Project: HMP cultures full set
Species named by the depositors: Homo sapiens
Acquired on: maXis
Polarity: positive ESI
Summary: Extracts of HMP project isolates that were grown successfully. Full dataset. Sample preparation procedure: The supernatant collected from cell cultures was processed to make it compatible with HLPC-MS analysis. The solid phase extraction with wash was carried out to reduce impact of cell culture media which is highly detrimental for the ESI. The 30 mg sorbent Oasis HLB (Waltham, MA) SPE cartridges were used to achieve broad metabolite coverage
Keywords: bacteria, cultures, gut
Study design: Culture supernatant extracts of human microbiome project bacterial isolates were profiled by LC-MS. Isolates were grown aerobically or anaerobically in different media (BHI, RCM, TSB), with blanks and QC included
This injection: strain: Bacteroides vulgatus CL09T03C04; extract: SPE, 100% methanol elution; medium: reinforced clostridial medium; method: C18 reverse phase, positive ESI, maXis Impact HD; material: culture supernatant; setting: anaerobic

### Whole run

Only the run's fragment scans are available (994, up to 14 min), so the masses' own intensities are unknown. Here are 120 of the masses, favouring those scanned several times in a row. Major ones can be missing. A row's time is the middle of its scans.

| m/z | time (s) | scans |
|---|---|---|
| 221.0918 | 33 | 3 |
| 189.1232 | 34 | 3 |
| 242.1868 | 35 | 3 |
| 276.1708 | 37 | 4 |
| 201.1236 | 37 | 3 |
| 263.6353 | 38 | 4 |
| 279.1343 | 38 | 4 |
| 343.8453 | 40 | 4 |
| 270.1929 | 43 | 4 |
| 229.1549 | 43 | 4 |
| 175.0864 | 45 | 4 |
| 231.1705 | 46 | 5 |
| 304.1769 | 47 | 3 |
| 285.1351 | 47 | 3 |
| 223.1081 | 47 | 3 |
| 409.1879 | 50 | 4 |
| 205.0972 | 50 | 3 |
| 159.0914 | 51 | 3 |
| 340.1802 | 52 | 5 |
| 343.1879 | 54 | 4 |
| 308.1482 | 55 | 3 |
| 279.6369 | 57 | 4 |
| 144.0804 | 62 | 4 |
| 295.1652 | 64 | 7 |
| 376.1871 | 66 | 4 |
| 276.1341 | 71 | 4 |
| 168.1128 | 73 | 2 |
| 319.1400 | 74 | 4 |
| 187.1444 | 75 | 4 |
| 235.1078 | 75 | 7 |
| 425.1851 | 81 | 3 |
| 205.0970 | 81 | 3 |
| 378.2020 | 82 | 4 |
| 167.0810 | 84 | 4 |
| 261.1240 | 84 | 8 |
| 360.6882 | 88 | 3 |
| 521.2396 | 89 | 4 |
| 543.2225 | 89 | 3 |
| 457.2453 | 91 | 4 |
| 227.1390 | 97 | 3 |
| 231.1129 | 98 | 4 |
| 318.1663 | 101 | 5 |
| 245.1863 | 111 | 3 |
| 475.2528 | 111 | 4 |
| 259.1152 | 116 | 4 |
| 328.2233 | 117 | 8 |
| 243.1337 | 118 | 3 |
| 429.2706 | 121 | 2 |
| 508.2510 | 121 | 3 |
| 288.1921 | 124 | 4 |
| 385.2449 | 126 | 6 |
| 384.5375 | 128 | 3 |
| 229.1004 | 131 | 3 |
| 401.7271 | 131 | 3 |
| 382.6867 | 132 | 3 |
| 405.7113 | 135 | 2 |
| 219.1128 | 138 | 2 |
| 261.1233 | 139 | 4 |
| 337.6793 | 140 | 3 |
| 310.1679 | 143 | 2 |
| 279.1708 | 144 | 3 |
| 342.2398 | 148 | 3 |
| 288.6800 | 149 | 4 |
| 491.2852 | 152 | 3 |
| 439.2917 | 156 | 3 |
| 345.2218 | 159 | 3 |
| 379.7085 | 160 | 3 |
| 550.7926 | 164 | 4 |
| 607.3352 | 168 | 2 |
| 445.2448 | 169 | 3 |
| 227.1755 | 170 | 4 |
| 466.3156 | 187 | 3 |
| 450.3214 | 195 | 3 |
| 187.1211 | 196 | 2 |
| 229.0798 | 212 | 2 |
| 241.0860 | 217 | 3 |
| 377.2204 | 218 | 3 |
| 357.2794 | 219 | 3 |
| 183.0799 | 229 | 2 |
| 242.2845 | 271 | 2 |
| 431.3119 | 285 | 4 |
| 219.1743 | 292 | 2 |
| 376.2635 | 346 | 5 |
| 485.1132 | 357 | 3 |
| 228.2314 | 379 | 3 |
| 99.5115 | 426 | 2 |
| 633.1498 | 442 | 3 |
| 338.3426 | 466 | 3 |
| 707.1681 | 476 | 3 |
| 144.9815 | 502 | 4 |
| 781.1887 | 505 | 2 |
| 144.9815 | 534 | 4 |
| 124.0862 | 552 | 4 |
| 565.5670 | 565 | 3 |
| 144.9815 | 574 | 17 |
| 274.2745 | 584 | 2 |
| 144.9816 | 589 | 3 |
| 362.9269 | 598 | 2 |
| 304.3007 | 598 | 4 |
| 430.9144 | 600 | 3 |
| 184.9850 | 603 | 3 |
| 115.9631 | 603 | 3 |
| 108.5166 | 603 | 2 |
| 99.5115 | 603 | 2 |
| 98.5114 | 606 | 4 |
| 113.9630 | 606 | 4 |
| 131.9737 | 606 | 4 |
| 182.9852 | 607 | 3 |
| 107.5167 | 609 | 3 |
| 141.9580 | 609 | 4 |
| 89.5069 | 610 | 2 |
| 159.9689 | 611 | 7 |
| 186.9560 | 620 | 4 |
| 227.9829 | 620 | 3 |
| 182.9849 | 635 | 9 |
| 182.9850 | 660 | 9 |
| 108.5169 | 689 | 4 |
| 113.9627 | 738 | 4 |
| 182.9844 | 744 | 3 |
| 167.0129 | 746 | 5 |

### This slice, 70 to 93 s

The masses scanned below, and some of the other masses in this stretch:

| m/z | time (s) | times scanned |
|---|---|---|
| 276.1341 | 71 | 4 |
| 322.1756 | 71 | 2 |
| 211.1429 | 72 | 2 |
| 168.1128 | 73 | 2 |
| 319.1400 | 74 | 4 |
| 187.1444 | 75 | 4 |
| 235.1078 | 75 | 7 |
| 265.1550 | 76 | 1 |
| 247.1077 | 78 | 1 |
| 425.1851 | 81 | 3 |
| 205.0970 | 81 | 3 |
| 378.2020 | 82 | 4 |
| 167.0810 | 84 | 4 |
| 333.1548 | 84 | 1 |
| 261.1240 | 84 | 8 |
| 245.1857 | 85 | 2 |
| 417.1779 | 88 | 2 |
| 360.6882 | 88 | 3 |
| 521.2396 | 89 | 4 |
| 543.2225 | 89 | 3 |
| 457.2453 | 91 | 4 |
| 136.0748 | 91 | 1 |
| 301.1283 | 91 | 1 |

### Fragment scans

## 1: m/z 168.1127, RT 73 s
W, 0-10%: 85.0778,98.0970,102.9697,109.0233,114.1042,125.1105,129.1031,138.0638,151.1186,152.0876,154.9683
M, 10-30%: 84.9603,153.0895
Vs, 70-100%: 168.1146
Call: By mass alone: 129.1031 C6H13N2O+, 98.0970 C6H12N+.

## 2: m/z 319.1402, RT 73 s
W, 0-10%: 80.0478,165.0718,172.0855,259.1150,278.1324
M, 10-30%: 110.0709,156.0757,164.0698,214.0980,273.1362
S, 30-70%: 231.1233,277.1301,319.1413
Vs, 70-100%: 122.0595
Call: Likely formula C15H18N4O4 ([M+H]+, ion C15H19N4O4+). (p = 0.90). Class: Carboxylic acids and derivatives.
Chance of each structure for C15H18N4O4 [M+H]+: CC(=O)c1cccn1CCC(=O)NC(Cc1cnc[nH]1)C(=O)O (in silico): 17%; other: 83%
Fragment ions: 110.0709 C5H8N3+; 122.0595 C7H8NO+; 156.0757 C6H10N3O2+; 164.0698 C9H10NO2+; 172.0855 C10H10N3+; 231.1233 C12H15N4O+; 319.1413 C15H19N4O4+ precursor

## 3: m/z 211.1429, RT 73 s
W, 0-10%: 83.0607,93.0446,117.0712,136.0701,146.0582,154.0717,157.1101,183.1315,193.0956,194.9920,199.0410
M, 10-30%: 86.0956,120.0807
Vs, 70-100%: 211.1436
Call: Ion formula C11H19N2O2+; adduct and structure open. This scan alone may not settle the call.

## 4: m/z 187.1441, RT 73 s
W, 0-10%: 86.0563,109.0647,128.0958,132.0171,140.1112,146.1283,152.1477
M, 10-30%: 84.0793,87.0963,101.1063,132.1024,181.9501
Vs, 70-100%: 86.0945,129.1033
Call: Ion formula C9H19N2O2+; adduct and structure open. This scan alone may not settle the call.

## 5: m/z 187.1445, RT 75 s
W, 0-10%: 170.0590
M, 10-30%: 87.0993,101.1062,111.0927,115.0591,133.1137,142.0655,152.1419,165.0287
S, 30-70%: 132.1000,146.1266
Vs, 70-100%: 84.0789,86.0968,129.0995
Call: Ion formula C9H19N2O2+; adduct and structure open. This scan alone may not settle the call. Some main peaks are unassigned, so the spectrum may be mixed.

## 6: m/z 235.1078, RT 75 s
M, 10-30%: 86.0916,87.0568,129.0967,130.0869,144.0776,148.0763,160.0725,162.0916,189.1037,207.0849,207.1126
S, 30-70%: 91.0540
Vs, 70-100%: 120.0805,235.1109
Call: Precursor loses CO to 207.1126. Candidate ion formulas, none certain: C12H15N2O3+ 0.91. If right, neutral C12H14N2O3, [M+H]+. If C12H15N2O3+: fragments: 207.1126 C11H15N2O2+, 162.0916 C10H12NO+, 148.0763 C9H10NO+, 130.0869 C6H12NO2+, 120.0805 C8H10N+, 91.0540 C7H7+.

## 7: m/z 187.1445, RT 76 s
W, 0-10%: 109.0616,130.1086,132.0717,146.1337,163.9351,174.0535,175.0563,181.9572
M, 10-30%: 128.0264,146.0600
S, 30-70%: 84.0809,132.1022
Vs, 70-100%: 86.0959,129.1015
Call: Likely formula C9H18N2O2 ([M+H]+, ion C9H19N2O2+). This scan alone may not settle the call. (p = 0.71).
Fragment ions: 84.0809 C5H10N+; 86.0959 C5H12N+; 129.1015 C6H13N2O+; 132.1022 C6H14NO2+

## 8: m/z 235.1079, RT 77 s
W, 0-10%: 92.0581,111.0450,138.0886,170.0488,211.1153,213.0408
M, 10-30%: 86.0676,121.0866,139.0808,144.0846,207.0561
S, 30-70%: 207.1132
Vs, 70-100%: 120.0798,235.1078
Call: Likely formula C12H14N2O3 ([M+H]+, ion C12H15N2O3+). (p = 0.84).
Chance of each structure for C12H14N2O3 [M+H]+: CYCLO(-PHE-SER), O=C1NC(Cc2ccccc2)C(=O)NC1CO: 14%; other: 86%
Fragment ions: 120.0798 C8H10N+; 207.1132 C11H15N2O2+; 235.1078 C12H15N2O3+ precursor

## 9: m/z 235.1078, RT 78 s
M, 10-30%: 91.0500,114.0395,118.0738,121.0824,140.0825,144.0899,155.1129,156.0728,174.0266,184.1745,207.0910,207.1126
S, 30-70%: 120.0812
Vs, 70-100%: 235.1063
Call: Likely formula C12H14N2O3 ([M+H]+, ion C12H15N2O3+).

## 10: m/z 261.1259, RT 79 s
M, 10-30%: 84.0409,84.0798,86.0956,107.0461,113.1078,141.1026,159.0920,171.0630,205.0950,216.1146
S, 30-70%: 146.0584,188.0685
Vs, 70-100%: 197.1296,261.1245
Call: Best ion formula, uncertain: C11H21N2O3S+. This scan alone may not settle the call.

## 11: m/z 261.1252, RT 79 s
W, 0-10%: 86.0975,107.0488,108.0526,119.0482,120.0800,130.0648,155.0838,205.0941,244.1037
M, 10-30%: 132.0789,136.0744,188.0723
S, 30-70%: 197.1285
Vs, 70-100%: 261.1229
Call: Best ion formula, uncertain: C14H17N2O3+. This scan alone may not settle the call.

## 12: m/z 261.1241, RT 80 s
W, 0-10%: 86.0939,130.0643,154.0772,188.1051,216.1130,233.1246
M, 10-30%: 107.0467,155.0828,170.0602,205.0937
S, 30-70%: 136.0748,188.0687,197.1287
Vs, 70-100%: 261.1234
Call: Ion formula C14H17N2O3+; adduct and structure open. (p = 0.96).
Fragment ions: 130.0643 C9H8N+; 136.0748 C8H10NO+; 154.0772 C12H10+•; 170.0602 C11H8NO+; 188.0687 C11H10NO2+; 188.1051 C12H14NO+; 261.1234 C14H17N2O3+ precursor

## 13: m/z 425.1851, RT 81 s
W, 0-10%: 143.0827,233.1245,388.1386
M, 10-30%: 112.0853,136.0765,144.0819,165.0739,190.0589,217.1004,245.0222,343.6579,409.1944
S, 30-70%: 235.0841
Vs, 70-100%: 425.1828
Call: By mass alone: 136.0765 C8H10NO+.

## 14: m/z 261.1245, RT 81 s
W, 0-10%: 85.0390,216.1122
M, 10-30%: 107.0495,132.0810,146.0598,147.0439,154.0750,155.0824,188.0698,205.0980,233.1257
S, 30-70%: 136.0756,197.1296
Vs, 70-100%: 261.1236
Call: Likely cyclo(tyrosyl-prolyl), O=C1NC(Cc2ccc(O)cc2)C(=O)N2CCCC12 or a close isomer (C14H16N2O3, [M+H]+). This scan alone may not settle the call. (p = 0.72).
Fragment ions: 85.0390 C3H5N2O+; 107.0495 C7H7O+; 132.0810 C9H10N+; 136.0756 C8H10NO+; 146.0598 C9H8NO+; 147.0439 C9H7O2+; 188.0698 C11H10NO2+; 205.0980 C11H13N2O2+; 261.1236 C14H17N2O3+ precursor

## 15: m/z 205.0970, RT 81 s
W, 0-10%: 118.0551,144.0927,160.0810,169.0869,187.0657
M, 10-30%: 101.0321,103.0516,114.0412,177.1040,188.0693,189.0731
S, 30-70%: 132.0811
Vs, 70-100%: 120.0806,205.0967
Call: Likely formula C11H12N2O2 ([M+H]+, ion C11H13N2O2+). (p = 0.84).
Chance of each structure for C11H12N2O2 [M+H]+: O=C1CNC(=O)C(Cc2ccccc2)N1: 9%; 3-benzylpiperazine-2,6-dione, O=C1CNC(Cc2ccccc2)C(=O)N1: 3%; other: 88%
Fragment ions: 120.0806 C8H10N+; 132.0811 C9H10N+; 188.0693 C11H10NO2+; 205.0967 C11H13N2O2+ precursor

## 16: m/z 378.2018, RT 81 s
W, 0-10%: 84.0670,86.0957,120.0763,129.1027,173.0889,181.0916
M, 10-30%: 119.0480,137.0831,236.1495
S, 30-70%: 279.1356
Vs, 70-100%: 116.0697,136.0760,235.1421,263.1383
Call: Tentatively Tyr-Val-Pro, CC(C)C(NC(=O)C(N)Cc1ccc(O)cc1)C(=O)N1CCCC1C(=O)O or a related isomer (C19H27N3O5, [M+H]+). (p = 0.67). Class: Carboxylic acids and derivatives.
Fragment ions: 86.0957 C5H12N+; 116.0697 C5H10NO2+; 119.0480 C8H7O+; 120.0763 C3H10N3O2+; 129.1027 C6H13N2O+; 136.0760 C8H10NO+; 137.0831 C8H11NO+•; 235.1421 C13H19N2O2+; 236.1495 C10H22NO5+; 263.1383 C14H19N2O3+; 279.1356 C17H17N3O+•

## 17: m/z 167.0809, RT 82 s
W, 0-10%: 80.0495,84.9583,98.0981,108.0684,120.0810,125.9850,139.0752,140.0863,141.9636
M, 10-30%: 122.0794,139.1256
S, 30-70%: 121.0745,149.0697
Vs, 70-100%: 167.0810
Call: Likely formula C8H10N2O2 ([M+H]+, ion C8H11N2O2+). This scan alone may not settle the call. (p = 0.76).
Fragment ions: 80.0495 C5H6N+; 108.0684 C6H8N2+•; 121.0745 C7H9N2+; 149.0697 C8H9N2O+; 167.0810 C8H11N2O2+ precursor

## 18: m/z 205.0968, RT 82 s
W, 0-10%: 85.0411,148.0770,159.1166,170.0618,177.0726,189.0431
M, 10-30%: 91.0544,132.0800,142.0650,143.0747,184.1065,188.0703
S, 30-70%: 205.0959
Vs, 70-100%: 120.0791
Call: Likely formula C11H12N2O2 ([M+H]+, ion C11H13N2O2+). Some main peaks are unassigned, so the spectrum may be mixed.

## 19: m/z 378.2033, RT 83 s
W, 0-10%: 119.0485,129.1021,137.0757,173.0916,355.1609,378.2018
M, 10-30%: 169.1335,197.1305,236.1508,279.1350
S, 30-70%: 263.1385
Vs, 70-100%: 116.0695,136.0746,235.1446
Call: Tentatively Tyr-Val-Pro, CC(C)C(NC(=O)C(N)Cc1ccc(O)cc1)C(=O)N1CCCC1C(=O)O or a related isomer (C19H27N3O5, [M+H]+). (p = 0.67). Class: Carboxylic acids and derivatives.
Fragment ions: 116.0695 C5H10NO2+; 119.0485 C8H7O+; 129.1021 C6H13N2O+; 136.0746 C8H10NO+; 169.1335 C9H17N2O+; 173.0916 C7H13N2O3+; 197.1305 C15H17+; 235.1446 C13H19N2O2+; 263.1385 C14H19N2O3+; 378.2018 C19H28N3O5+ precursor

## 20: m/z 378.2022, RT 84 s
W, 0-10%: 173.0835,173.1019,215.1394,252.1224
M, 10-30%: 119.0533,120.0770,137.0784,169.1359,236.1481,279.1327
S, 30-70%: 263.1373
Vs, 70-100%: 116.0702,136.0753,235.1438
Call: Likely formula C19H27N3O5 ([M+H]+, ion C19H28N3O5+). (p = 0.91). Class: Carboxylic acids and derivatives.
Chance of each structure for C19H27N3O5 [M+H]+: Val-Tyr-Pro, CC(C)C(N)C(=O)NC(Cc1ccc(O)cc1)C(=O)N1CCCC1C(=O)O: 27%; Tyr-Val-Pro, CC(C)C(NC(=O)C(N)Cc1ccc(O)cc1)C(=O)N1CCCC1C(=O)O: 20%; other: 53%
Fragment ions: 116.0702 C5H10NO2+; 120.0770 C3H10N3O2+; 136.0753 C8H10NO+; 215.1394 C10H19N2O3+; 235.1438 C13H19N2O2+; 252.1224 C13H18NO4+; 263.1373 C14H19N2O3+; 279.1327 C14H19N2O4+

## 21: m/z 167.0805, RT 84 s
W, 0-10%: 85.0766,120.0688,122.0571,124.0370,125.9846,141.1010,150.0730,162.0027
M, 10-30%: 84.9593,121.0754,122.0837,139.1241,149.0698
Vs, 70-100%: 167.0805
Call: Ion formula C8H11N2O2+; adduct and structure open. This scan alone may not settle the call.

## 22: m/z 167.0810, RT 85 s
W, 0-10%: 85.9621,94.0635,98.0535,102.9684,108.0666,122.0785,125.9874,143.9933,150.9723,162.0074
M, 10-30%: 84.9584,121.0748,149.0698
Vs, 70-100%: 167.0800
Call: Likely formula C8H10N2O2 ([M+H]+, ion C8H11N2O2+).

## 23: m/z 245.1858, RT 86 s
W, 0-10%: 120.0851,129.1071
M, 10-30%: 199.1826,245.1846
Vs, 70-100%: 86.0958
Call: Likely formula C12H24N2O3 ([M+H]+, ion C12H25N2O3+). (p = 0.84). Class: Carboxylic acids and derivatives. This scan alone may not settle the call.
Chance of each structure for C12H24N2O3 [M+H]+: Leucylleucine, CC(C)CC(N)C(=O)NC(CC(C)C)C(=O)O: 23%; H-Leu-Ile-OH, CCC(C)C(NC(=O)C(N)CC(C)C)C(=O)O: 5%; other: 72%
Fragment ions: 86.0958 C5H12N+; 245.1846 C12H25N2O3+ precursor

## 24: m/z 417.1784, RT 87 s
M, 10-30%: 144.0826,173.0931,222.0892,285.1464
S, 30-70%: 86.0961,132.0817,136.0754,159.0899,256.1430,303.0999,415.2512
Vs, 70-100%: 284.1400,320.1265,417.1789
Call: Likely O=C(O)CC(NC(=O)C(Cc1c[nH]c2ccccc12)NC(=O)C1CCCN1)C(=O)O or a close isomer (C20H24N4O6, [M+H]+). This scan alone may not settle the call. (p = 0.71).
Fragment ions: 86.0961 C5H12N+; 136.0754 C8H10NO+; 173.0931 C10H11N3+•; 256.1430 C15H18N3O+; 303.0999 C18H13N3O2+•; 417.1789 C20H25N4O6+ precursor

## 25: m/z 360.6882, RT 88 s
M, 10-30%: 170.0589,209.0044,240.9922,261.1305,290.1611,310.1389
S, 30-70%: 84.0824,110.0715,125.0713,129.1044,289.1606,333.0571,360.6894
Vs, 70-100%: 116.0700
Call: By mass alone: 125.0713 C6H9N2O+, 116.0700 C5H10NO2+.

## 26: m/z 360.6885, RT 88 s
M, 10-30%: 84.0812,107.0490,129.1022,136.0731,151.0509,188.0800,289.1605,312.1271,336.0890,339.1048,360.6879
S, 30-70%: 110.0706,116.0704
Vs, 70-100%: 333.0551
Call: By mass alone: 116.0704 C5H10NO2+, 84.0812 C5H10N+.

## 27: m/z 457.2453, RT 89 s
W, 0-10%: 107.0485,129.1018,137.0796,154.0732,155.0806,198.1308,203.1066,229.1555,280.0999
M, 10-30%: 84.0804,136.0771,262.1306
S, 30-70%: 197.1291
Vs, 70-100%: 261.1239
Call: Tentatively Mabetailiamide, CC(C)C1NC(=O)C2CCCN2C(=O)C(Cc2ccc(O)cc2)NC(=O)C2CCCN2C1=O or a related isomer (C24H32N4O5, [M+H]+). (p = 0.56). Class: Carboxylic acids and derivatives.
Fragment ions: 84.0804 C5H10N+; 107.0485 C7H7O+; 129.1018 C6H13N2O+; 155.0806 C7H11N2O2+; 197.1291 C10H17N2O2+; 203.1066 C13H15O2+; 229.1555 C11H21N2O3+; 261.1239 C14H17N2O3+; 262.1306 C14H18N2O3+•

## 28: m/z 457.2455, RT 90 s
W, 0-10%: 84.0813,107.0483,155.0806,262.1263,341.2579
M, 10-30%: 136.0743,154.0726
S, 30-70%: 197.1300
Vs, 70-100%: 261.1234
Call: Tentatively Mabetailiamide, CC(C)C1NC(=O)C2CCCN2C(=O)C(Cc2ccc(O)cc2)NC(=O)C2CCCN2C1=O or a related isomer (C24H32N4O5, [M+H]+). (p = 0.57). Class: Carboxylic acids and derivatives.
Fragment ions: 84.0813 C5H10N+; 107.0483 C7H7O+; 136.0743 C8H10NO+; 154.0726 C7H10N2O2+•; 155.0806 C7H11N2O2+; 261.1234 C14H17N2O3+; 341.2579 C22H33N2O+

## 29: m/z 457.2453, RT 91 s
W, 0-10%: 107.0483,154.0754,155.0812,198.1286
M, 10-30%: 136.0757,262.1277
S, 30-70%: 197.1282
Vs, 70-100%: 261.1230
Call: Tentatively Mabetailiamide, CC(C)C1NC(=O)C2CCCN2C(=O)C(Cc2ccc(O)cc2)NC(=O)C2CCCN2C1=O or a related isomer (C24H32N4O5, [M+H]+). (p = 0.59). Class: Carboxylic acids and derivatives.
Fragment ions: 107.0483 C7H7O+; 136.0757 C8H10NO+; 155.0812 C7H11N2O2+; 197.1282 C10H17N2O2+; 198.1286 C14H16N+; 261.1230 C14H17N2O3+

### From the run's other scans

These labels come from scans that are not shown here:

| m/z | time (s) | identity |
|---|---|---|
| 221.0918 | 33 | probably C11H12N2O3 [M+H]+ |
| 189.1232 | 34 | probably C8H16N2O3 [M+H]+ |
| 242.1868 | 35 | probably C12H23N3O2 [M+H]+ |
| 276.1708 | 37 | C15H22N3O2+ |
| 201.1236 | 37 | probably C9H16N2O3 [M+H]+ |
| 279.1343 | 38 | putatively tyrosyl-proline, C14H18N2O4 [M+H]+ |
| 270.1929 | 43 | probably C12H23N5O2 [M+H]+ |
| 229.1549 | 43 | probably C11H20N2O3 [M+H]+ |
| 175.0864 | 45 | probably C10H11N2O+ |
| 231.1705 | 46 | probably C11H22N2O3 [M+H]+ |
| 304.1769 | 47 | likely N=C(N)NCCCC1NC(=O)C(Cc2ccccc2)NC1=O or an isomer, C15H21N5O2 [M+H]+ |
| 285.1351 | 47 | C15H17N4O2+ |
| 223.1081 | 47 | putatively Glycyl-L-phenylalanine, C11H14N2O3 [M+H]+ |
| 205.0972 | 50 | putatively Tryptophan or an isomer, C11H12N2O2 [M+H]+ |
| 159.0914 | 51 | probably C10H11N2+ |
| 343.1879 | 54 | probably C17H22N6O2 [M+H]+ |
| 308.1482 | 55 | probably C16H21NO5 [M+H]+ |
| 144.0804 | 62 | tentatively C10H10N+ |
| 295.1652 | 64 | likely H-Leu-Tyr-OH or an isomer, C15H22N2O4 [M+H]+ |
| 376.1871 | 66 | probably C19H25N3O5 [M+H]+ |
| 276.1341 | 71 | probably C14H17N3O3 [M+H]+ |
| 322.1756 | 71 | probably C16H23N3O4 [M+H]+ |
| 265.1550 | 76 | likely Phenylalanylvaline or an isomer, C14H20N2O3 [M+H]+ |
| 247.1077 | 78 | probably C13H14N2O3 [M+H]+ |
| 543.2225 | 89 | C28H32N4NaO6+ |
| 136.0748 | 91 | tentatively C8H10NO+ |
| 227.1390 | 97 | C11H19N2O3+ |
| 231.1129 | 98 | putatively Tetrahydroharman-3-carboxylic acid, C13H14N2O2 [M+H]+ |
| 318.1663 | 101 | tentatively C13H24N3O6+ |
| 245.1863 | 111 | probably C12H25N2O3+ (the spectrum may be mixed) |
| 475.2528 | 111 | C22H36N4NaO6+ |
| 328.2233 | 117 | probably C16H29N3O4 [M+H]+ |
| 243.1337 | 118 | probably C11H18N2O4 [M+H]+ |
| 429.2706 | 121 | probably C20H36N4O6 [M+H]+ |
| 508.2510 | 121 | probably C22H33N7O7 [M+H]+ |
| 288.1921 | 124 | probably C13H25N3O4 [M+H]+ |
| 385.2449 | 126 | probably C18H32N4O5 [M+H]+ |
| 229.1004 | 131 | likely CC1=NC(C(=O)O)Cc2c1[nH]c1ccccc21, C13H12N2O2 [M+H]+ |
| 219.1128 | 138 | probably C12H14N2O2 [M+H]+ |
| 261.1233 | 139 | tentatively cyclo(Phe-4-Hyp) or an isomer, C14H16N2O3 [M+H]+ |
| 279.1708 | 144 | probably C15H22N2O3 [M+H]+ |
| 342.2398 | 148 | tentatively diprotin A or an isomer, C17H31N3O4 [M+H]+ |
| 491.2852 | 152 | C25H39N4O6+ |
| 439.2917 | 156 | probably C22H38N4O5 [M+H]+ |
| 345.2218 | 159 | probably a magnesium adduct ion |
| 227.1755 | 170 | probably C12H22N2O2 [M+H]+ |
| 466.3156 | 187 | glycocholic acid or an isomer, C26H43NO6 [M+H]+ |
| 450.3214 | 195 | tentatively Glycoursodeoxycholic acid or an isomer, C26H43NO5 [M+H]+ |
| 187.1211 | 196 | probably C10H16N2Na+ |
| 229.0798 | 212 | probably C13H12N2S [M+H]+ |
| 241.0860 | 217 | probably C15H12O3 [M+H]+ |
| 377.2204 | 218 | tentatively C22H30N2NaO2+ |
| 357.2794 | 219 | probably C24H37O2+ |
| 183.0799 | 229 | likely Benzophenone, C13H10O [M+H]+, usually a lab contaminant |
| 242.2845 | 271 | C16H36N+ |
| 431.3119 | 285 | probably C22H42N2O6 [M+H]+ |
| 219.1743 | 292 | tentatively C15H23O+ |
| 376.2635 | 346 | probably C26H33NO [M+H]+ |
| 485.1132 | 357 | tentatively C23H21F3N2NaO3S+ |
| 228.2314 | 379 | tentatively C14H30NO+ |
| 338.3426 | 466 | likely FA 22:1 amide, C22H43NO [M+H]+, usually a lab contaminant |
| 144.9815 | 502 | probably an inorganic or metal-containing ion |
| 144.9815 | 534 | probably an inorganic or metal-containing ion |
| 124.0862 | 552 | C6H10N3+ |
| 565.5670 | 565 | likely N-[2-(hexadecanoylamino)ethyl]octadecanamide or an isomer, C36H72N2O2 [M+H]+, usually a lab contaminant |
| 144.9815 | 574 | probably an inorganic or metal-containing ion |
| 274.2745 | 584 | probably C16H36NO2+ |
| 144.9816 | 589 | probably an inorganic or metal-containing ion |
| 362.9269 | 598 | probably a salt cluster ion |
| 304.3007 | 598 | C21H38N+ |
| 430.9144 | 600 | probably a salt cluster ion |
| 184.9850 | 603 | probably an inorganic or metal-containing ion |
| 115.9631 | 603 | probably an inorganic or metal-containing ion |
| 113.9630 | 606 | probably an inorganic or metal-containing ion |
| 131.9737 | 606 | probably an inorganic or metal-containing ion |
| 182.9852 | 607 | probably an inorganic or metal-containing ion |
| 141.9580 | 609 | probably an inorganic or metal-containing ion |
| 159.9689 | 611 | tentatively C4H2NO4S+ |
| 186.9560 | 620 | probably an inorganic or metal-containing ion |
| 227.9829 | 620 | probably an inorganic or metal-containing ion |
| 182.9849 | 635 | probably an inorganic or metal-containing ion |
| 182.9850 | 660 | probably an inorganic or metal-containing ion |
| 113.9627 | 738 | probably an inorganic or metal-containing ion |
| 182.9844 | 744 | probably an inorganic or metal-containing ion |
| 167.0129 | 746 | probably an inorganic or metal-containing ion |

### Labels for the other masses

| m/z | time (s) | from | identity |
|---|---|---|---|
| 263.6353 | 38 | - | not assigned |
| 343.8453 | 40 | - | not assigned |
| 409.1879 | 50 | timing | probably [2M+H]+ of the molecule that gives 205.0972 (putatively Tryptophan or an isomer) |
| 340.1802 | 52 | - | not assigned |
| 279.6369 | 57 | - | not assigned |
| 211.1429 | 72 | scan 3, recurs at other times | probably C11H19N2O2+ (perhaps background, or a peak's tail) |
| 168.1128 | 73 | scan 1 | not assigned |
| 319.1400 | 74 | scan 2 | probably C15H18N4O4 [M+H]+ |
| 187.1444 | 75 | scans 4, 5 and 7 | probably C9H18N2O2 [M+H]+ |
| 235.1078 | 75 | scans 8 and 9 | probably C12H14N2O3 [M+H]+ |
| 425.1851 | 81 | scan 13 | not assigned |
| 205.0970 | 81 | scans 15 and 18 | probably C11H12N2O2 [M+H]+ |
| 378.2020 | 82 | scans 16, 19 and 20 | tentatively Tyr-Val-Pro or an isomer, C19H27N3O5 [M+H]+ |
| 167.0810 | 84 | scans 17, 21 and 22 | probably C8H10N2O2 [M+H]+ |
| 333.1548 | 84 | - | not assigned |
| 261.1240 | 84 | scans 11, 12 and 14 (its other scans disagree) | likely cyclo(tyrosyl-prolyl) or an isomer, C14H16N2O3 [M+H]+ |
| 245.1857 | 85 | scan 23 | probably C12H24N2O3 [M+H]+ |
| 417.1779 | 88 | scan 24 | likely O=C(O)CC(NC(=O)C(Cc1c[nH]c2ccccc12)NC(=O)C1CCCN1)C(=O)O or an isomer, C20H24N4O6 [M+H]+ |
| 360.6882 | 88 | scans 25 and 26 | not assigned |
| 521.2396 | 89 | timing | probably [2M+H]+ of the molecule that gives 261.1240 (likely cyclo(tyrosyl-prolyl) or an isomer) |
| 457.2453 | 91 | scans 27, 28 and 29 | tentatively Mabetailiamide or an isomer, C24H32N4O5 [M+H]+ |
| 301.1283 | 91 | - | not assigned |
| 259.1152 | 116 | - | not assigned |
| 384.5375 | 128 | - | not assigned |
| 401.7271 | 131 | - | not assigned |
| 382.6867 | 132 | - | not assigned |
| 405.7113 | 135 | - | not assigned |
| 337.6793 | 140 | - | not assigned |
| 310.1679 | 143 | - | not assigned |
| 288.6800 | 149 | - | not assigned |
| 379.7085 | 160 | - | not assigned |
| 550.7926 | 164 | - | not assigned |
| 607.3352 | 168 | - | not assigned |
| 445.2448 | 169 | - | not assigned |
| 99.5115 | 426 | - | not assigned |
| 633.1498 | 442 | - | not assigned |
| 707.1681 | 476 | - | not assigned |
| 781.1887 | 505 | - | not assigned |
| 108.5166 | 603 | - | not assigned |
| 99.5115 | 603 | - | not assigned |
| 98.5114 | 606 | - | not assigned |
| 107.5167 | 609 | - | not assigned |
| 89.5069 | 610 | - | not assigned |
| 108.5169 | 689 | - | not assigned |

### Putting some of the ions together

- At 50 s, 2 masses probably come from one molecule, putatively Tryptophan or an isomer (C11H12N2O2): 205.0972 [M+H]+ and 409.1879 [2M+H]+.
- At 84 s, 2 masses probably come from one molecule, likely cyclo(tyrosyl-prolyl) or an isomer (C14H16N2O3): 261.1240 [M+H]+ and 521.2396 [2M+H]+.